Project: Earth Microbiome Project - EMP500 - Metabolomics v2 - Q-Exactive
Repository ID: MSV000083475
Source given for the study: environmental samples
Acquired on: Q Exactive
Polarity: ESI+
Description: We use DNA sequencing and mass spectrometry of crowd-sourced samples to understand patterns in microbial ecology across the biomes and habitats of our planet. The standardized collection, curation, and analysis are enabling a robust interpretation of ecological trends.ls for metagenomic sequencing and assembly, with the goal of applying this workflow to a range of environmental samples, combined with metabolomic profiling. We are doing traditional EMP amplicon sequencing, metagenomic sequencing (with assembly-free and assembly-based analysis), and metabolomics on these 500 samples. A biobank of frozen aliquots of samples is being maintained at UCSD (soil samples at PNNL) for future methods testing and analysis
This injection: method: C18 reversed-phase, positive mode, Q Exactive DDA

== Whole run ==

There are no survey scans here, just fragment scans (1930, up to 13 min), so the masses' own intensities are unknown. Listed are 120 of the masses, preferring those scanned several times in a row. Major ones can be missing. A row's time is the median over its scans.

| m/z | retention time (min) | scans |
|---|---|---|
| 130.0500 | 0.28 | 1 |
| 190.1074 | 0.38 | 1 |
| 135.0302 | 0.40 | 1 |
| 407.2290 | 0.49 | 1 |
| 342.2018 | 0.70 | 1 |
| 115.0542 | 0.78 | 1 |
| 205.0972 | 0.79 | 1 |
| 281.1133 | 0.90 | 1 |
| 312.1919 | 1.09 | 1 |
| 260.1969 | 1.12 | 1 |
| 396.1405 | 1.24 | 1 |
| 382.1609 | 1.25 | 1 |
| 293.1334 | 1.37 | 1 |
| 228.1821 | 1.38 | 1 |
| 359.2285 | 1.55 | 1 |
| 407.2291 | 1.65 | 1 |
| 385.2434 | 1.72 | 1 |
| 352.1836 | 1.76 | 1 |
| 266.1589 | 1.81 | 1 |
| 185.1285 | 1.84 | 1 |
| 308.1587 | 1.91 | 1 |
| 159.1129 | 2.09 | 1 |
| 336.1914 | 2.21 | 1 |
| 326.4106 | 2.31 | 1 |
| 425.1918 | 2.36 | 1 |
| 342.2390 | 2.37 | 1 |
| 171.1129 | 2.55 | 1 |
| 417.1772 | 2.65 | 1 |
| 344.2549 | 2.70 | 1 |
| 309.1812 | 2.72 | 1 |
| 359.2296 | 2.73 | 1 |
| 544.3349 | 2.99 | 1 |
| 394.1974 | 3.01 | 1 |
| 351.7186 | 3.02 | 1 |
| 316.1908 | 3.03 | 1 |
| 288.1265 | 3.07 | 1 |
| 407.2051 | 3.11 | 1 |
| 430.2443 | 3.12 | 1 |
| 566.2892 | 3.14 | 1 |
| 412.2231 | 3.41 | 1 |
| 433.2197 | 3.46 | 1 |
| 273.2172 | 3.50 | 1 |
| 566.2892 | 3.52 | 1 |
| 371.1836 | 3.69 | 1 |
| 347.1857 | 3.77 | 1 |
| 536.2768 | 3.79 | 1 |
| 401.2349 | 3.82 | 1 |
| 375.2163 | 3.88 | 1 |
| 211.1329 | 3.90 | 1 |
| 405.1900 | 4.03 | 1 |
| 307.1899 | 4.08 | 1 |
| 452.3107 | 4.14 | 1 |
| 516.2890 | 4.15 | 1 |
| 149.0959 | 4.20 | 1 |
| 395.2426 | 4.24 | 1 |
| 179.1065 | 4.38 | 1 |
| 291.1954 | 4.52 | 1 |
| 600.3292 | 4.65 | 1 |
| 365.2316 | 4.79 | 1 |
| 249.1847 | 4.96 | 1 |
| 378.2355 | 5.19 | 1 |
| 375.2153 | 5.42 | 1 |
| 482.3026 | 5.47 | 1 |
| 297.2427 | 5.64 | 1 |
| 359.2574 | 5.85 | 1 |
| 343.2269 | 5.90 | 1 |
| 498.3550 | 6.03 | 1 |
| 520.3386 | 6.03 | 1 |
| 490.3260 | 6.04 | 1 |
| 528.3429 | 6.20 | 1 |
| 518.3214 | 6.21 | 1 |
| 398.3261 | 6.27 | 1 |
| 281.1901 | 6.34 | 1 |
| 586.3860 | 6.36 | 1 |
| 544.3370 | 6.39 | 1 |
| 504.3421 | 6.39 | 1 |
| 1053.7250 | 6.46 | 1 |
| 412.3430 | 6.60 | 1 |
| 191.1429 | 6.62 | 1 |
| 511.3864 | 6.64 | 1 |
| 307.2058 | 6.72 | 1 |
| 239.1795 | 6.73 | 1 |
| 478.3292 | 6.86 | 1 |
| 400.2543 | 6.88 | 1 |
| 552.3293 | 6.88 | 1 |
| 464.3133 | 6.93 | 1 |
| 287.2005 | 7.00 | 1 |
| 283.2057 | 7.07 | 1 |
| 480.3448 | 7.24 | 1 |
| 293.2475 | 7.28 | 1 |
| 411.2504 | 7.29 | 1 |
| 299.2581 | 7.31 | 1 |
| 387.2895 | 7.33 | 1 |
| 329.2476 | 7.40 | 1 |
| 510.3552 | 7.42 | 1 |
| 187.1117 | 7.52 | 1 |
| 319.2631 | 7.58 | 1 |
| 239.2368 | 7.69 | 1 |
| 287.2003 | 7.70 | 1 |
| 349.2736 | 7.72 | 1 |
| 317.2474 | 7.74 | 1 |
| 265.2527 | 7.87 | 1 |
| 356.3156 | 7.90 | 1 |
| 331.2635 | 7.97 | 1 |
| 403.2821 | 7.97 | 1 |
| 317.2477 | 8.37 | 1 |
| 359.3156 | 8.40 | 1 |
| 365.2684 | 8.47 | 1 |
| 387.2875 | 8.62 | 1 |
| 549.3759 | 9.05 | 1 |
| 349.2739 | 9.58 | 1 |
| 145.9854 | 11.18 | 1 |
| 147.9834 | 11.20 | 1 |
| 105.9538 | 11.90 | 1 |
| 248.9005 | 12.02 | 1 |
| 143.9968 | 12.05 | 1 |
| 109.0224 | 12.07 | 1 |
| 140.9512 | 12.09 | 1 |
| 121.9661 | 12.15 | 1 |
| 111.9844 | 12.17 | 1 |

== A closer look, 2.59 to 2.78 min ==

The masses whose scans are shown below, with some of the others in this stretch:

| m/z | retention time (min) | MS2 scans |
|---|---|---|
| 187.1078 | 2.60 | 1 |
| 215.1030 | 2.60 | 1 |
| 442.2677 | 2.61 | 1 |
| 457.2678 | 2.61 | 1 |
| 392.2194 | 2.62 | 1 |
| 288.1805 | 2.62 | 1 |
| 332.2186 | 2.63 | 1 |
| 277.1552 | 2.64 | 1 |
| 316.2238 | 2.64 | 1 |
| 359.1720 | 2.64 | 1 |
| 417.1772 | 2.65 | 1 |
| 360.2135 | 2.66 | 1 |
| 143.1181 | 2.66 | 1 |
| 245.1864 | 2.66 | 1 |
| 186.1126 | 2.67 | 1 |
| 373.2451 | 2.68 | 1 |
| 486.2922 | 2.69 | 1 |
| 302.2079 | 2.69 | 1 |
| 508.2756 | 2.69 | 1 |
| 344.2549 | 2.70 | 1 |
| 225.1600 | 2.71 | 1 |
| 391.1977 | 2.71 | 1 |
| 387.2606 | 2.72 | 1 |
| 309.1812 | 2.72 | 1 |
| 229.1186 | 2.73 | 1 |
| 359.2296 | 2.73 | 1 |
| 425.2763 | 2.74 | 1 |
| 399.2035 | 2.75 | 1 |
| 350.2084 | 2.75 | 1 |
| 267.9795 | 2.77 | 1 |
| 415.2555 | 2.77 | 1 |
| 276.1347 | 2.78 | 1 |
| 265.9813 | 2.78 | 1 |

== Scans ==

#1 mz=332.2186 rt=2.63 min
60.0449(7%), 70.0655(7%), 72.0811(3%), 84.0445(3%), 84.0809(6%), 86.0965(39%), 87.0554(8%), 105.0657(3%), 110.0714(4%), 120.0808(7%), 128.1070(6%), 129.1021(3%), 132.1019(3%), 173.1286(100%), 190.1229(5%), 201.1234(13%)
Peaks explained: 201.1234 C9H17N2O3+, 173.1286 C8H17N2O2+, 87.0554 C3H7N2O+, 86.0965 C5H12N+. Ion C15H30N3O5+, likely [M+H]+ of C15H29N3O5; structure open.
Possible structures for C15H29N3O5 [M+H]+ (probability): Ser-Ile-Ile, CCC(C)C(NC(=O)C(NC(=O)C(N)CO)C(C)CC)C(=O)O: 0.16; Ser-Ile-Leu, CCC(C)C(NC(=O)C(N)CO)C(=O)NC(CC(C)C)C(=O)O: 0.10; Ser-Leu-Leu, CC(C)CC(NC(=O)C(CC(C)C)NC(=O)C(N)CO)C(=O)O: 0.04; Ser-Leu-Ile, CCC(C)C(NC(=O)C(CC(C)C)NC(=O)C(N)CO)C(=O)O: 0.04; other: 0.66

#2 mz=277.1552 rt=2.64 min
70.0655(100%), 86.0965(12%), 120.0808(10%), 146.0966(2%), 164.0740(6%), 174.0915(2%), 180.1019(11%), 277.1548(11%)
Assigned product ions: 180.1019 C10H14NO2+, 120.0808 C8H10N+, 86.0965 C5H12N+, 70.0655 C4H8N+. [M+H]+ of C15H20N2O3; probably COC(=O)C(Cc1ccccc1)NC(=O)C1CCCN1 or a near isomer.

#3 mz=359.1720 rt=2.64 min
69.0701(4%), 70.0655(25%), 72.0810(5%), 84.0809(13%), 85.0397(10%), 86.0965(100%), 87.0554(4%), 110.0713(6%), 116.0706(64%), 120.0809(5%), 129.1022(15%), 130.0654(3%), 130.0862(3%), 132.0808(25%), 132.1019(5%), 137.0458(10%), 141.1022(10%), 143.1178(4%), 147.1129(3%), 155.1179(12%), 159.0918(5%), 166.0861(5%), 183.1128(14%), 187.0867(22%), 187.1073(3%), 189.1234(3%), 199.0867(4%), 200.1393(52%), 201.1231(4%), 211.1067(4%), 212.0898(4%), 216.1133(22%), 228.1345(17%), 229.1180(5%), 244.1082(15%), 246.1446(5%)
Fragments: 200.1393 C9H18N3O2+, 116.0706 C5H10NO2+, 86.0965 C5H12N+, 70.0655 C4H8N+. Tentatively NCC(=O)NC(Cc1c[nH]c2ccccc12)C(=O)N1CCCC1C(=O)O or a related isomer (C18H22N4O4, [M+H]+).

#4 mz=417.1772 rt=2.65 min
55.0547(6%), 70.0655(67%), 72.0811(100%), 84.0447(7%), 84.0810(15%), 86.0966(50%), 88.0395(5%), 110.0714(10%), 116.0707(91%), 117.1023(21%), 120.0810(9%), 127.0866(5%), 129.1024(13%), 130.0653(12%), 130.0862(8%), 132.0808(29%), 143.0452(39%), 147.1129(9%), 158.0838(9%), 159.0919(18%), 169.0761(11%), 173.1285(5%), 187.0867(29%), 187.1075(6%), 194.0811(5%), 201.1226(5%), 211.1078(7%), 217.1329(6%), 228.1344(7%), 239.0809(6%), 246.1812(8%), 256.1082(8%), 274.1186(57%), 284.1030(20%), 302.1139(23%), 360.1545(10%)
Peaks explained: 116.0707 C5H10NO2+, 72.0811 C4H10N+, 70.0655 C4H8N+. [M+H]+ of C20H24N4O6; probably NC(CC(=O)O)C(=O)NC(Cc1c[nH]c2ccccc12)C(=O)N1CCCC1C(=O)O or a near isomer. Likely class: Carboxylic acids and derivatives.

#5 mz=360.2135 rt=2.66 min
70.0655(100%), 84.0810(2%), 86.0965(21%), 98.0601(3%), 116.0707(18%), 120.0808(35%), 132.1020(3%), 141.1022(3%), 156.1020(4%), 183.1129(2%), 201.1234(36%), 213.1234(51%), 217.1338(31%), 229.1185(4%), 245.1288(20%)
Ion C16H30N3O6+, likely [M+H]+ of C16H29N3O6; structure open.

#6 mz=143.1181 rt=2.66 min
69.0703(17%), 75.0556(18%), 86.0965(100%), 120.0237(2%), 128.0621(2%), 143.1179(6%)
Fragments: 86.0965 C5H12N+, 75.0556 C2H7N2O+. Ion C7H15N2O+, likely [M+H]+ of C7H14N2O; structure open.

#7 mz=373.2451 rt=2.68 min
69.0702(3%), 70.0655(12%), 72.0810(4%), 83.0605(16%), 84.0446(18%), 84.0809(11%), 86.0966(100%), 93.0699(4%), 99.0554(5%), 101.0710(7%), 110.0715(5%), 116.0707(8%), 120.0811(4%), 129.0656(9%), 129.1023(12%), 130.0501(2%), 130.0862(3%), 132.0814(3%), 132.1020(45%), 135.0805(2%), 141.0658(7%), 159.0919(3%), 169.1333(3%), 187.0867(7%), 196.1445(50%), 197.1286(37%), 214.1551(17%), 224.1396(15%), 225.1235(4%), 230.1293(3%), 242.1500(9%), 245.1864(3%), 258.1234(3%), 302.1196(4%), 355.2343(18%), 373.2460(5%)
Fragments: 355.2343 C17H31N4O4+, 197.1286 C10H17N2O2+, 196.1445 C10H18N3O+, 132.1020 C6H14NO2+, 86.0966 C5H12N+, 84.0446 C4H6NO+. Ion C17H33N4O5+, likely [M+H]+ of C17H32N4O5; structure open.
Possible structures for C17H32N4O5 [M+H]+ (probability): Gln-Ile-Leu, CCC(C)C(NC(=O)C(N)CCC(N)=O)C(=O)NC(CC(C)C)C(=O)O: 0.08; Gln-Leu-Ile, CCC(C)C(NC(=O)C(CC(C)C)NC(=O)C(N)CCC(N)=O)C(=O)O: 0.05; Gln-Leu-Leu, CC(C)CC(NC(=O)C(CC(C)C)NC(=O)C(N)CCC(N)=O)C(=O)O: 0.05; other: 0.82

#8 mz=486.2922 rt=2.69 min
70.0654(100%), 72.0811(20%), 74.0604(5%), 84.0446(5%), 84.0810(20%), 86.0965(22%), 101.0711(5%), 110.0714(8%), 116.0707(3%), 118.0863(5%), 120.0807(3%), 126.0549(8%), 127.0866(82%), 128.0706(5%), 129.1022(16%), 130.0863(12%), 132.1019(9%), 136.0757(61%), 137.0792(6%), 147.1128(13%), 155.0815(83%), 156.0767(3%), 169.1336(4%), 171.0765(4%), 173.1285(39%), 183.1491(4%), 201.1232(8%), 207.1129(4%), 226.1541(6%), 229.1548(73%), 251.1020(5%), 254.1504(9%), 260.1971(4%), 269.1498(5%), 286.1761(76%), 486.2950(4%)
Fragment formulas: 286.1761 C13H24N3O4+, 155.0815 C7H11N2O2+, 127.0866 C6H11N2O+, 70.0654 C4H8N+. Ion C22H40N5O7+, likely [M+H]+ of C22H39N5O7; structure open.

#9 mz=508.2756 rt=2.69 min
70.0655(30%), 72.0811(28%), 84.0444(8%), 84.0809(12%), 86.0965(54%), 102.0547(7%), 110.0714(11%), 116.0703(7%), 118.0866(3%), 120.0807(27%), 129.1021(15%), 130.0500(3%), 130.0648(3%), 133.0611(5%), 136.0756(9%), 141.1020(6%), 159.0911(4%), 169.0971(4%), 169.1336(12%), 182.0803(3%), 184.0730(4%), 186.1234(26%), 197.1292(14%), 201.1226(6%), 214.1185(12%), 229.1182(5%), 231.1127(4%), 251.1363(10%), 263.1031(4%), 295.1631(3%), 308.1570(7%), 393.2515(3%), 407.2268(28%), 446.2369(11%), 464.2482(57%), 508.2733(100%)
Appears at about the same time as scan 8, and the two masses fit one molecule, C22H39N5O7, as [M+H]+ there and [M+Na]+ here. The ion is then C22H39N5NaO7+.

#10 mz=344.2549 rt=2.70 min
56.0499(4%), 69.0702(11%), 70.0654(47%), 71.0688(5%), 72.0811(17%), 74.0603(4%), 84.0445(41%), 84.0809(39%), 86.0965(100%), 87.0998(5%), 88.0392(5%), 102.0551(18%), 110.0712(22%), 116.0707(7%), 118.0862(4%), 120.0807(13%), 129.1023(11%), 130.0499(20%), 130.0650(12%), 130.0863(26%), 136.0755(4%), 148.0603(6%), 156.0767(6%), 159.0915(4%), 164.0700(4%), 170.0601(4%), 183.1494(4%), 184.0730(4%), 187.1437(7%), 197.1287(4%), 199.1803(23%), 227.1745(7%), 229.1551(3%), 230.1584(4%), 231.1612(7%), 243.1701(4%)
Fragments: 86.0965 C5H12N+, 84.0809 C5H10N+, 84.0445 C4H6NO+, 70.0654 C4H8N+. Ion C17H34N3O4+, likely [M+H]+ of C17H33N3O4; structure open.
Possible structures for C17H33N3O4 [M+H]+ (probability): Ile-Leu-Val, CCC(C)C(N)C(=O)NC(CC(C)C)C(=O)NC(C(=O)O)C(C)C: 0.05; Ile-Ile-Val, CCC(C)C(N)C(=O)NC(C(=O)NC(C(=O)O)C(C)C)C(C)CC: 0.05; Leu-Val-Ile, CCC(C)C(NC(=O)C(NC(=O)C(N)CC(C)C)C(C)C)C(=O)O: 0.04; other: 0.86

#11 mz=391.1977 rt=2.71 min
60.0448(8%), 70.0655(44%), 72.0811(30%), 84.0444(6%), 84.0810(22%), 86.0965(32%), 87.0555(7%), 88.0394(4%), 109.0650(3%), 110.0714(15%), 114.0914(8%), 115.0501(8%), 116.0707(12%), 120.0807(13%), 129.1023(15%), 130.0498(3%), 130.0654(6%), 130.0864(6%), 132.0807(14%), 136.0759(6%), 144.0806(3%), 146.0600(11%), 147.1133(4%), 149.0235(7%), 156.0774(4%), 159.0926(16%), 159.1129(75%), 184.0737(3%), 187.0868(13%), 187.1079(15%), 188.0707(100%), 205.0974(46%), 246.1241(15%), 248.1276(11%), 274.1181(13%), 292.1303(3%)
Assigned ions: 205.0974 C11H13N2O2+, 188.0707 C11H10NO2+, 159.1129 C7H15N2O2+, 86.0965 C5H12N+, 72.0811 C4H10N+, 70.0655 C4H8N+. Ion C19H27N4O5+, likely [M+H]+ of C19H26N4O5; structure open.
Possible structures for C19H26N4O5 [M+H]+ (probability): CC(C)C(N)C(=O)NC(CO)C(=O)NC(Cc1c[nH]c2ccccc12)C(=O)O: 0.21; CC(C)C(NC(=O)C(N)CO)C(=O)NC(Cc1c[nH]c2ccccc12)C(=O)O: 0.03; other: 0.76

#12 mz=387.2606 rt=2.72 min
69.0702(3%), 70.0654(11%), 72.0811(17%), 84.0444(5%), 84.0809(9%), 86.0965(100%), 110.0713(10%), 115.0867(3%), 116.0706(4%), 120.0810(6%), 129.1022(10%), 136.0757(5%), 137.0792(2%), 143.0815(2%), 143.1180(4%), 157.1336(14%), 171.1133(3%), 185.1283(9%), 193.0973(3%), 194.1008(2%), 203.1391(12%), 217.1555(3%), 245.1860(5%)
Fragment formulas: 157.1336 C8H17N2O+, 86.0965 C5H12N+, 72.0811 C4H10N+. Ion C18H35N4O5+, likely [M+H]+ of C18H34N4O5; structure open.
Possible structures for C18H34N4O5 [M+H]+ (probability): CCC(C)C(N)C(=O)NC(C)C(=O)NC(C)C(=O)NC(C(=O)O)C(C)CC: 0.09; CCC(C)C(NC(=O)C(NC(=O)C(C)NC(=O)C(C)N)C(C)CC)C(=O)O: 0.06; CCC(C)C(NC(=O)C(C)NC(=O)C(C)NC(=O)C(N)CC(C)C)C(=O)O (in silico): 0.03; other: 0.82

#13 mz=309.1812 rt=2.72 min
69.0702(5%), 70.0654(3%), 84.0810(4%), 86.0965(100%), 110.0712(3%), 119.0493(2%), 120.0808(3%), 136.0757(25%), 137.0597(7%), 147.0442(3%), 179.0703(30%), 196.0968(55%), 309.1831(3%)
Peaks explained: 196.0968 C10H14NO3+, 179.0703 C10H11O3+, 137.0597 C8H9O2+, 136.0757 C8H10NO+, 86.0965 C5H12N+, 84.0810 C5H10N+. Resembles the [M+H]+ spectrum of Ile-Tyr (CCC(C)C(N)C(=O)NC(Cc1ccc(O)cc1)C(=O)O, m/z 295.1652); the precursor differs by +CH2. That gives C16H24N2O4 ([M+H]+). Probably one more CH2 (methylated form or homolog); the site is not known.

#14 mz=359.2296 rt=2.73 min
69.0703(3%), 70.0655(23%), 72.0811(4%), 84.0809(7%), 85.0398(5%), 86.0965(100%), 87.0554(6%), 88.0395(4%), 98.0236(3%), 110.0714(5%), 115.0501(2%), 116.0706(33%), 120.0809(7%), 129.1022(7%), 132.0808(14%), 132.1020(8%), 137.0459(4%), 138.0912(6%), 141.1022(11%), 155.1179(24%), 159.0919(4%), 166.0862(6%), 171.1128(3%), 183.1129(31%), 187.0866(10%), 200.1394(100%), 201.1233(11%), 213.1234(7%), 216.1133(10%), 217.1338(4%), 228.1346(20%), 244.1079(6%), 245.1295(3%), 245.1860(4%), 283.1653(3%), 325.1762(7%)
Peaks explained: 200.1394 C9H18N3O2+, 86.0965 C5H12N+. Tentatively Asn-Leu-Ile, CCC(C)C(NC(=O)C(CC(C)C)NC(=O)C(N)CC(N)=O)C(=O)O or a related isomer (C16H30N4O5, [M+H]+).

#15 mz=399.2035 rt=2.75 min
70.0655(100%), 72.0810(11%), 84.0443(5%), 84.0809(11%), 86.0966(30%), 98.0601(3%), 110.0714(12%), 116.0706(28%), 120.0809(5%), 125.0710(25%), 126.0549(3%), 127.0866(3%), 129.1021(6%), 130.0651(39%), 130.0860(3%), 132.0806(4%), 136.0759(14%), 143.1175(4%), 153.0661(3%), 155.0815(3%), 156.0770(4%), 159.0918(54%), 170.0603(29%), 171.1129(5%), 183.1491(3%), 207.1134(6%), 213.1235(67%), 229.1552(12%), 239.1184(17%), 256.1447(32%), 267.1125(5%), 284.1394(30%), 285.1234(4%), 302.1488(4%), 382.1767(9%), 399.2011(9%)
Peaks explained: 213.1235 C10H17N2O3+, 159.0918 C10H11N2+, 130.0651 C9H8N+, 70.0655 C4H8N+. [M+H]+ of C21H26N4O4; probably NC(Cc1c[nH]c2ccccc12)C(=O)N1CCCC1C(=O)N1CCCC1C(=O)O or a near isomer. Likely class: Polypeptides.

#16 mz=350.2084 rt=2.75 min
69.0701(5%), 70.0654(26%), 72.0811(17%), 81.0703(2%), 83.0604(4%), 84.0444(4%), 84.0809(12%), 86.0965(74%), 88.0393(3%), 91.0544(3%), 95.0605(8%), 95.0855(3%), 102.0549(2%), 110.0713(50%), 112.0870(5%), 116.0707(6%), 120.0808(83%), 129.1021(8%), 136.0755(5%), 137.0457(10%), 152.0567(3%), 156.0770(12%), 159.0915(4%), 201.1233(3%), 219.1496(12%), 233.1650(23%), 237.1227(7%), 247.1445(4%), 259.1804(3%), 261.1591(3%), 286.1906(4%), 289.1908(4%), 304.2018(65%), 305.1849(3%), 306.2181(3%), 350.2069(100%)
Ion formula probably C18H28N3O4+. A better scan would help confirm this.
Possible structures for C18H27N3O4 [M+H]+ (probability): Phe-Ile-Ala, CCC(C)C(NC(=O)C(N)Cc1ccccc1)C(=O)NC(C)C(=O)O: 0.04; Leu-Phe-Ala, CC(C)CC(N)C(=O)NC(Cc1ccccc1)C(=O)NC(C)C(=O)O: 0.04; Ile-Phe-Ala, CCC(C)C(N)C(=O)NC(Cc1ccccc1)C(=O)NC(C)C(=O)O: 0.03; other: 0.89

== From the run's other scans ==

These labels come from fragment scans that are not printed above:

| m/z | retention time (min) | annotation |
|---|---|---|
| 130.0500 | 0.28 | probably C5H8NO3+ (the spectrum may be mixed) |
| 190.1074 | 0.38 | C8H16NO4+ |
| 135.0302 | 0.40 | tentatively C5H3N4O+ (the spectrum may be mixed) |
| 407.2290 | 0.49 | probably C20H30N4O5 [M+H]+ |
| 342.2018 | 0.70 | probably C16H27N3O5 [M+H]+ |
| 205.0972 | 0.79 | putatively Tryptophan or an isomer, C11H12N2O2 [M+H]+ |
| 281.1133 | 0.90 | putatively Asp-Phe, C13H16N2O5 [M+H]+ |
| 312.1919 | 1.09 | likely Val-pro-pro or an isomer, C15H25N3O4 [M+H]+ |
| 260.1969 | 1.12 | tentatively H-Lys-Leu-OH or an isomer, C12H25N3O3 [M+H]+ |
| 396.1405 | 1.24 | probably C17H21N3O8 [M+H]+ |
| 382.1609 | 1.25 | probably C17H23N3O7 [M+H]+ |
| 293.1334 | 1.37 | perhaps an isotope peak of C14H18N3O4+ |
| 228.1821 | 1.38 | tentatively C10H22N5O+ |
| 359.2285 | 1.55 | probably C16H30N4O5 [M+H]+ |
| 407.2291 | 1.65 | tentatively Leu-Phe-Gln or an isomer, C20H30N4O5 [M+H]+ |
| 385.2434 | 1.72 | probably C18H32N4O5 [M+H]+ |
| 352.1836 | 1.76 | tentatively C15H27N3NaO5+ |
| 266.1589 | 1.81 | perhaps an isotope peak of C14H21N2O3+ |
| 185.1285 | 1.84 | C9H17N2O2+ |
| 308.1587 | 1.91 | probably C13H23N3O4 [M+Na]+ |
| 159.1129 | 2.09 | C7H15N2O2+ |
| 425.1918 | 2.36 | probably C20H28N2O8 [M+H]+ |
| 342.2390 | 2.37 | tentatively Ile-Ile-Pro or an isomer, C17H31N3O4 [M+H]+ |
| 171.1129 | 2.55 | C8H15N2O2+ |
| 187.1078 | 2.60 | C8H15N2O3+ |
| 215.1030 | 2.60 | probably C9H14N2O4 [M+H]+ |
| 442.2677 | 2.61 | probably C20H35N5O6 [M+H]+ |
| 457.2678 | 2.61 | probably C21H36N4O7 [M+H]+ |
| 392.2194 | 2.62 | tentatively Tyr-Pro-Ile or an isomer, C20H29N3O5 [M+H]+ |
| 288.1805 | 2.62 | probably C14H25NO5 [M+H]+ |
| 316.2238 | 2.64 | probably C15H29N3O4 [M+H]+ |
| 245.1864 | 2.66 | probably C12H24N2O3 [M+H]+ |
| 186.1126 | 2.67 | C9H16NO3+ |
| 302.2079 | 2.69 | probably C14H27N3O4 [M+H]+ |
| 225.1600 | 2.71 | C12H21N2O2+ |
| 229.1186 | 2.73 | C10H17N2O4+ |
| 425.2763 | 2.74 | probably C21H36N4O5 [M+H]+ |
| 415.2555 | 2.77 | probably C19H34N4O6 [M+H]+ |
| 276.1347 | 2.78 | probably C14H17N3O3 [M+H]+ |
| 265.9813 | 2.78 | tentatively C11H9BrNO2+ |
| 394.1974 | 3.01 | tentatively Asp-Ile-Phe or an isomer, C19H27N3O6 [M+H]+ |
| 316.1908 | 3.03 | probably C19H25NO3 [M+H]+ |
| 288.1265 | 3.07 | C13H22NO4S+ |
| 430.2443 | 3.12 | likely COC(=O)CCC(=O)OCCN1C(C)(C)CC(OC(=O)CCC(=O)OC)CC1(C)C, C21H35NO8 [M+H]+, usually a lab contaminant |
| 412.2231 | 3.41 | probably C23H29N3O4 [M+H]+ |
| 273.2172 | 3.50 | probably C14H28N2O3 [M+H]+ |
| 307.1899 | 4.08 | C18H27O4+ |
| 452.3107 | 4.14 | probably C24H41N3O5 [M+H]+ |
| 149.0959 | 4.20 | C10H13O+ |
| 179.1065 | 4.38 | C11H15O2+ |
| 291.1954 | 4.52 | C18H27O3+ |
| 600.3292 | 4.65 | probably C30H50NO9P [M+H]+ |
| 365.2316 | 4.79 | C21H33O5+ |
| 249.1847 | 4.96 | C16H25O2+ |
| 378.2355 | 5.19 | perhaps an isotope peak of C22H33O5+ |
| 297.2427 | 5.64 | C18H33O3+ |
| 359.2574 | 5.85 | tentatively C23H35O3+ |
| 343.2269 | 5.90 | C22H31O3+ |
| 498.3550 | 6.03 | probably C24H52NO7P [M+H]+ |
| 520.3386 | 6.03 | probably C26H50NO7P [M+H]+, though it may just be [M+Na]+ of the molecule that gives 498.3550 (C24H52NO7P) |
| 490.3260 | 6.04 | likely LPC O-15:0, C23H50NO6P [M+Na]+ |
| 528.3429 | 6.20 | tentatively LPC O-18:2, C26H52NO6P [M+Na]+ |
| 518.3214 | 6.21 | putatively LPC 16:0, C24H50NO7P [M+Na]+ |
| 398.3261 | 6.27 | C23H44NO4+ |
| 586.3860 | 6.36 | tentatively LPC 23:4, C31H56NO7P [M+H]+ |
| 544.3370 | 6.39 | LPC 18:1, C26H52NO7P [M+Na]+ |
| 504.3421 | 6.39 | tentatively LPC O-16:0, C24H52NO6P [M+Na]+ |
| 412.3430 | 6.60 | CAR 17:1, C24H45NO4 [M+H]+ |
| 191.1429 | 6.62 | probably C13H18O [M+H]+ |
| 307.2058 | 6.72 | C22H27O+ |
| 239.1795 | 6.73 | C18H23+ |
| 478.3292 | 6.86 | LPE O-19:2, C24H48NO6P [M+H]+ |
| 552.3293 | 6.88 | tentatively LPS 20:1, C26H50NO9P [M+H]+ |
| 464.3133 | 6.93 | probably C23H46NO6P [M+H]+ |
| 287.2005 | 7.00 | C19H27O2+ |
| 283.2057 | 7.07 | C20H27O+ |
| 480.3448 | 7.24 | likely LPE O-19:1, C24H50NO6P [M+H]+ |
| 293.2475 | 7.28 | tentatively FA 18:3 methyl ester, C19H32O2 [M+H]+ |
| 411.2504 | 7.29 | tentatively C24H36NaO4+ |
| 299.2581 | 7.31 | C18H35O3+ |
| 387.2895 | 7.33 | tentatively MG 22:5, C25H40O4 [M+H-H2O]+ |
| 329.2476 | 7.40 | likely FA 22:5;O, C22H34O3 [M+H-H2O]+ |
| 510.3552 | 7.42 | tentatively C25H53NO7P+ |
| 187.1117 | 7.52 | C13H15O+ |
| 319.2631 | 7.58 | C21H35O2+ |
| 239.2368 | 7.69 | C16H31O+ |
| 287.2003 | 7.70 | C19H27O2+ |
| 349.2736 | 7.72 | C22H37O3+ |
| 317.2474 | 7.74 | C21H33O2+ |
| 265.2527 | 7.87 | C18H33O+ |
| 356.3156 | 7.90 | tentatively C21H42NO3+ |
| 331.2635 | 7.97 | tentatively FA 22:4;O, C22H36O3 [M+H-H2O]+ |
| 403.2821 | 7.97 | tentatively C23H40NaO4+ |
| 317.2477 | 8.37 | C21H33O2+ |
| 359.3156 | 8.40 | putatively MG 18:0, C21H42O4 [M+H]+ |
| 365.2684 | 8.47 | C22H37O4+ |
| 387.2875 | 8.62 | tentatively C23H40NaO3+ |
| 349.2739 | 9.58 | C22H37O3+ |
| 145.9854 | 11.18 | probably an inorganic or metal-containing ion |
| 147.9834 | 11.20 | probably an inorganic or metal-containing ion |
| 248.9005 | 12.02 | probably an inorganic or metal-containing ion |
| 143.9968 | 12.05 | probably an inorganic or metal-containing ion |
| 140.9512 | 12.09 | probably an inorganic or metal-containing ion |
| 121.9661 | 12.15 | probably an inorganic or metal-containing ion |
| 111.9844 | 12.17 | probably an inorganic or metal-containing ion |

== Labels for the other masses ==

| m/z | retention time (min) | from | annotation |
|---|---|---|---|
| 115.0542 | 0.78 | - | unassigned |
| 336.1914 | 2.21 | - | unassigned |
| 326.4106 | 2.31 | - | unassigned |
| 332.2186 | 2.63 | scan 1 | probably C15H29N3O5 [M+H]+ |
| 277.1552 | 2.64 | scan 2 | likely COC(=O)C(Cc1ccccc1)NC(=O)C1CCCN1 or an isomer, C15H20N2O3 [M+H]+ |
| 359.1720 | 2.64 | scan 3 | tentatively NCC(=O)NC(Cc1c[nH]c2ccccc12)C(=O)N1CCCC1C(=O)O or an isomer, C18H22N4O4 [M+H]+ |
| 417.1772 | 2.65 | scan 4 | likely NC(CC(=O)O)C(=O)NC(Cc1c[nH]c2ccccc12)C(=O)N1CCCC1C(=O)O or an isomer, C20H24N4O6 [M+H]+ |
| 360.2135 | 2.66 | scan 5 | probably C16H29N3O6 [M+H]+ |
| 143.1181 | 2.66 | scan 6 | probably C7H14N2O [M+H]+ |
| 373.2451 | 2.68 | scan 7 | probably C17H32N4O5 [M+H]+ |
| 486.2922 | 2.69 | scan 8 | probably C22H39N5O7 [M+H]+ |
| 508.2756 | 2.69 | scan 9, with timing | probably [M+Na]+ of the molecule that gives 486.2922 (C22H39N5O7) |
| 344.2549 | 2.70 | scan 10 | probably C17H33N3O4 [M+H]+ |
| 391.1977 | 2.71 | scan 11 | probably C19H26N4O5 [M+H]+ |
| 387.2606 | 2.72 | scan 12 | probably C18H34N4O5 [M+H]+ |
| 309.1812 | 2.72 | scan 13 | probably C16H24N2O4 [M+H]+ |
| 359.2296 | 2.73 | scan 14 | tentatively Asn-Leu-Ile or an isomer, C16H30N4O5 [M+H]+ |
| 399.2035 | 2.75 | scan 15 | likely NC(Cc1c[nH]c2ccccc12)C(=O)N1CCCC1C(=O)N1CCCC1C(=O)O or an isomer, C21H26N4O4 [M+H]+ |
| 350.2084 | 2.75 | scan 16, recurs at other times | tentatively C18H28N3O4+ (perhaps background, or a peak's tail) |
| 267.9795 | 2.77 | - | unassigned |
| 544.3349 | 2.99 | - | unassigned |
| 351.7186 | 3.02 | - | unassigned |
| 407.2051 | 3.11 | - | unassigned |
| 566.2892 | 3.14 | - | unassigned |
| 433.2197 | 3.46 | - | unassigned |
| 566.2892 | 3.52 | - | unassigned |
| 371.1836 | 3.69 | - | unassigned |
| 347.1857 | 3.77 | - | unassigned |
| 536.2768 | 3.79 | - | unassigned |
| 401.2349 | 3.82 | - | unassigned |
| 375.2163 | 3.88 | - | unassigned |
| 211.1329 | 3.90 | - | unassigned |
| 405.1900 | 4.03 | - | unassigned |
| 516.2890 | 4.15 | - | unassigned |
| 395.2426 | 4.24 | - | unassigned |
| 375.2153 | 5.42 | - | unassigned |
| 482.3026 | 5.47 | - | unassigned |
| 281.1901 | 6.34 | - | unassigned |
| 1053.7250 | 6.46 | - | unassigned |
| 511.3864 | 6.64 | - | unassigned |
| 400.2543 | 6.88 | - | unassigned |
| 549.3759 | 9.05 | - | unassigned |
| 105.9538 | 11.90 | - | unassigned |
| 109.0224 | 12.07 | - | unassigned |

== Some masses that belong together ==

- At 2.69 min, 2 masses probably come from one molecule, C22H39N5O7: 486.2922 [M+H]+ and 508.2756 [M+Na]+.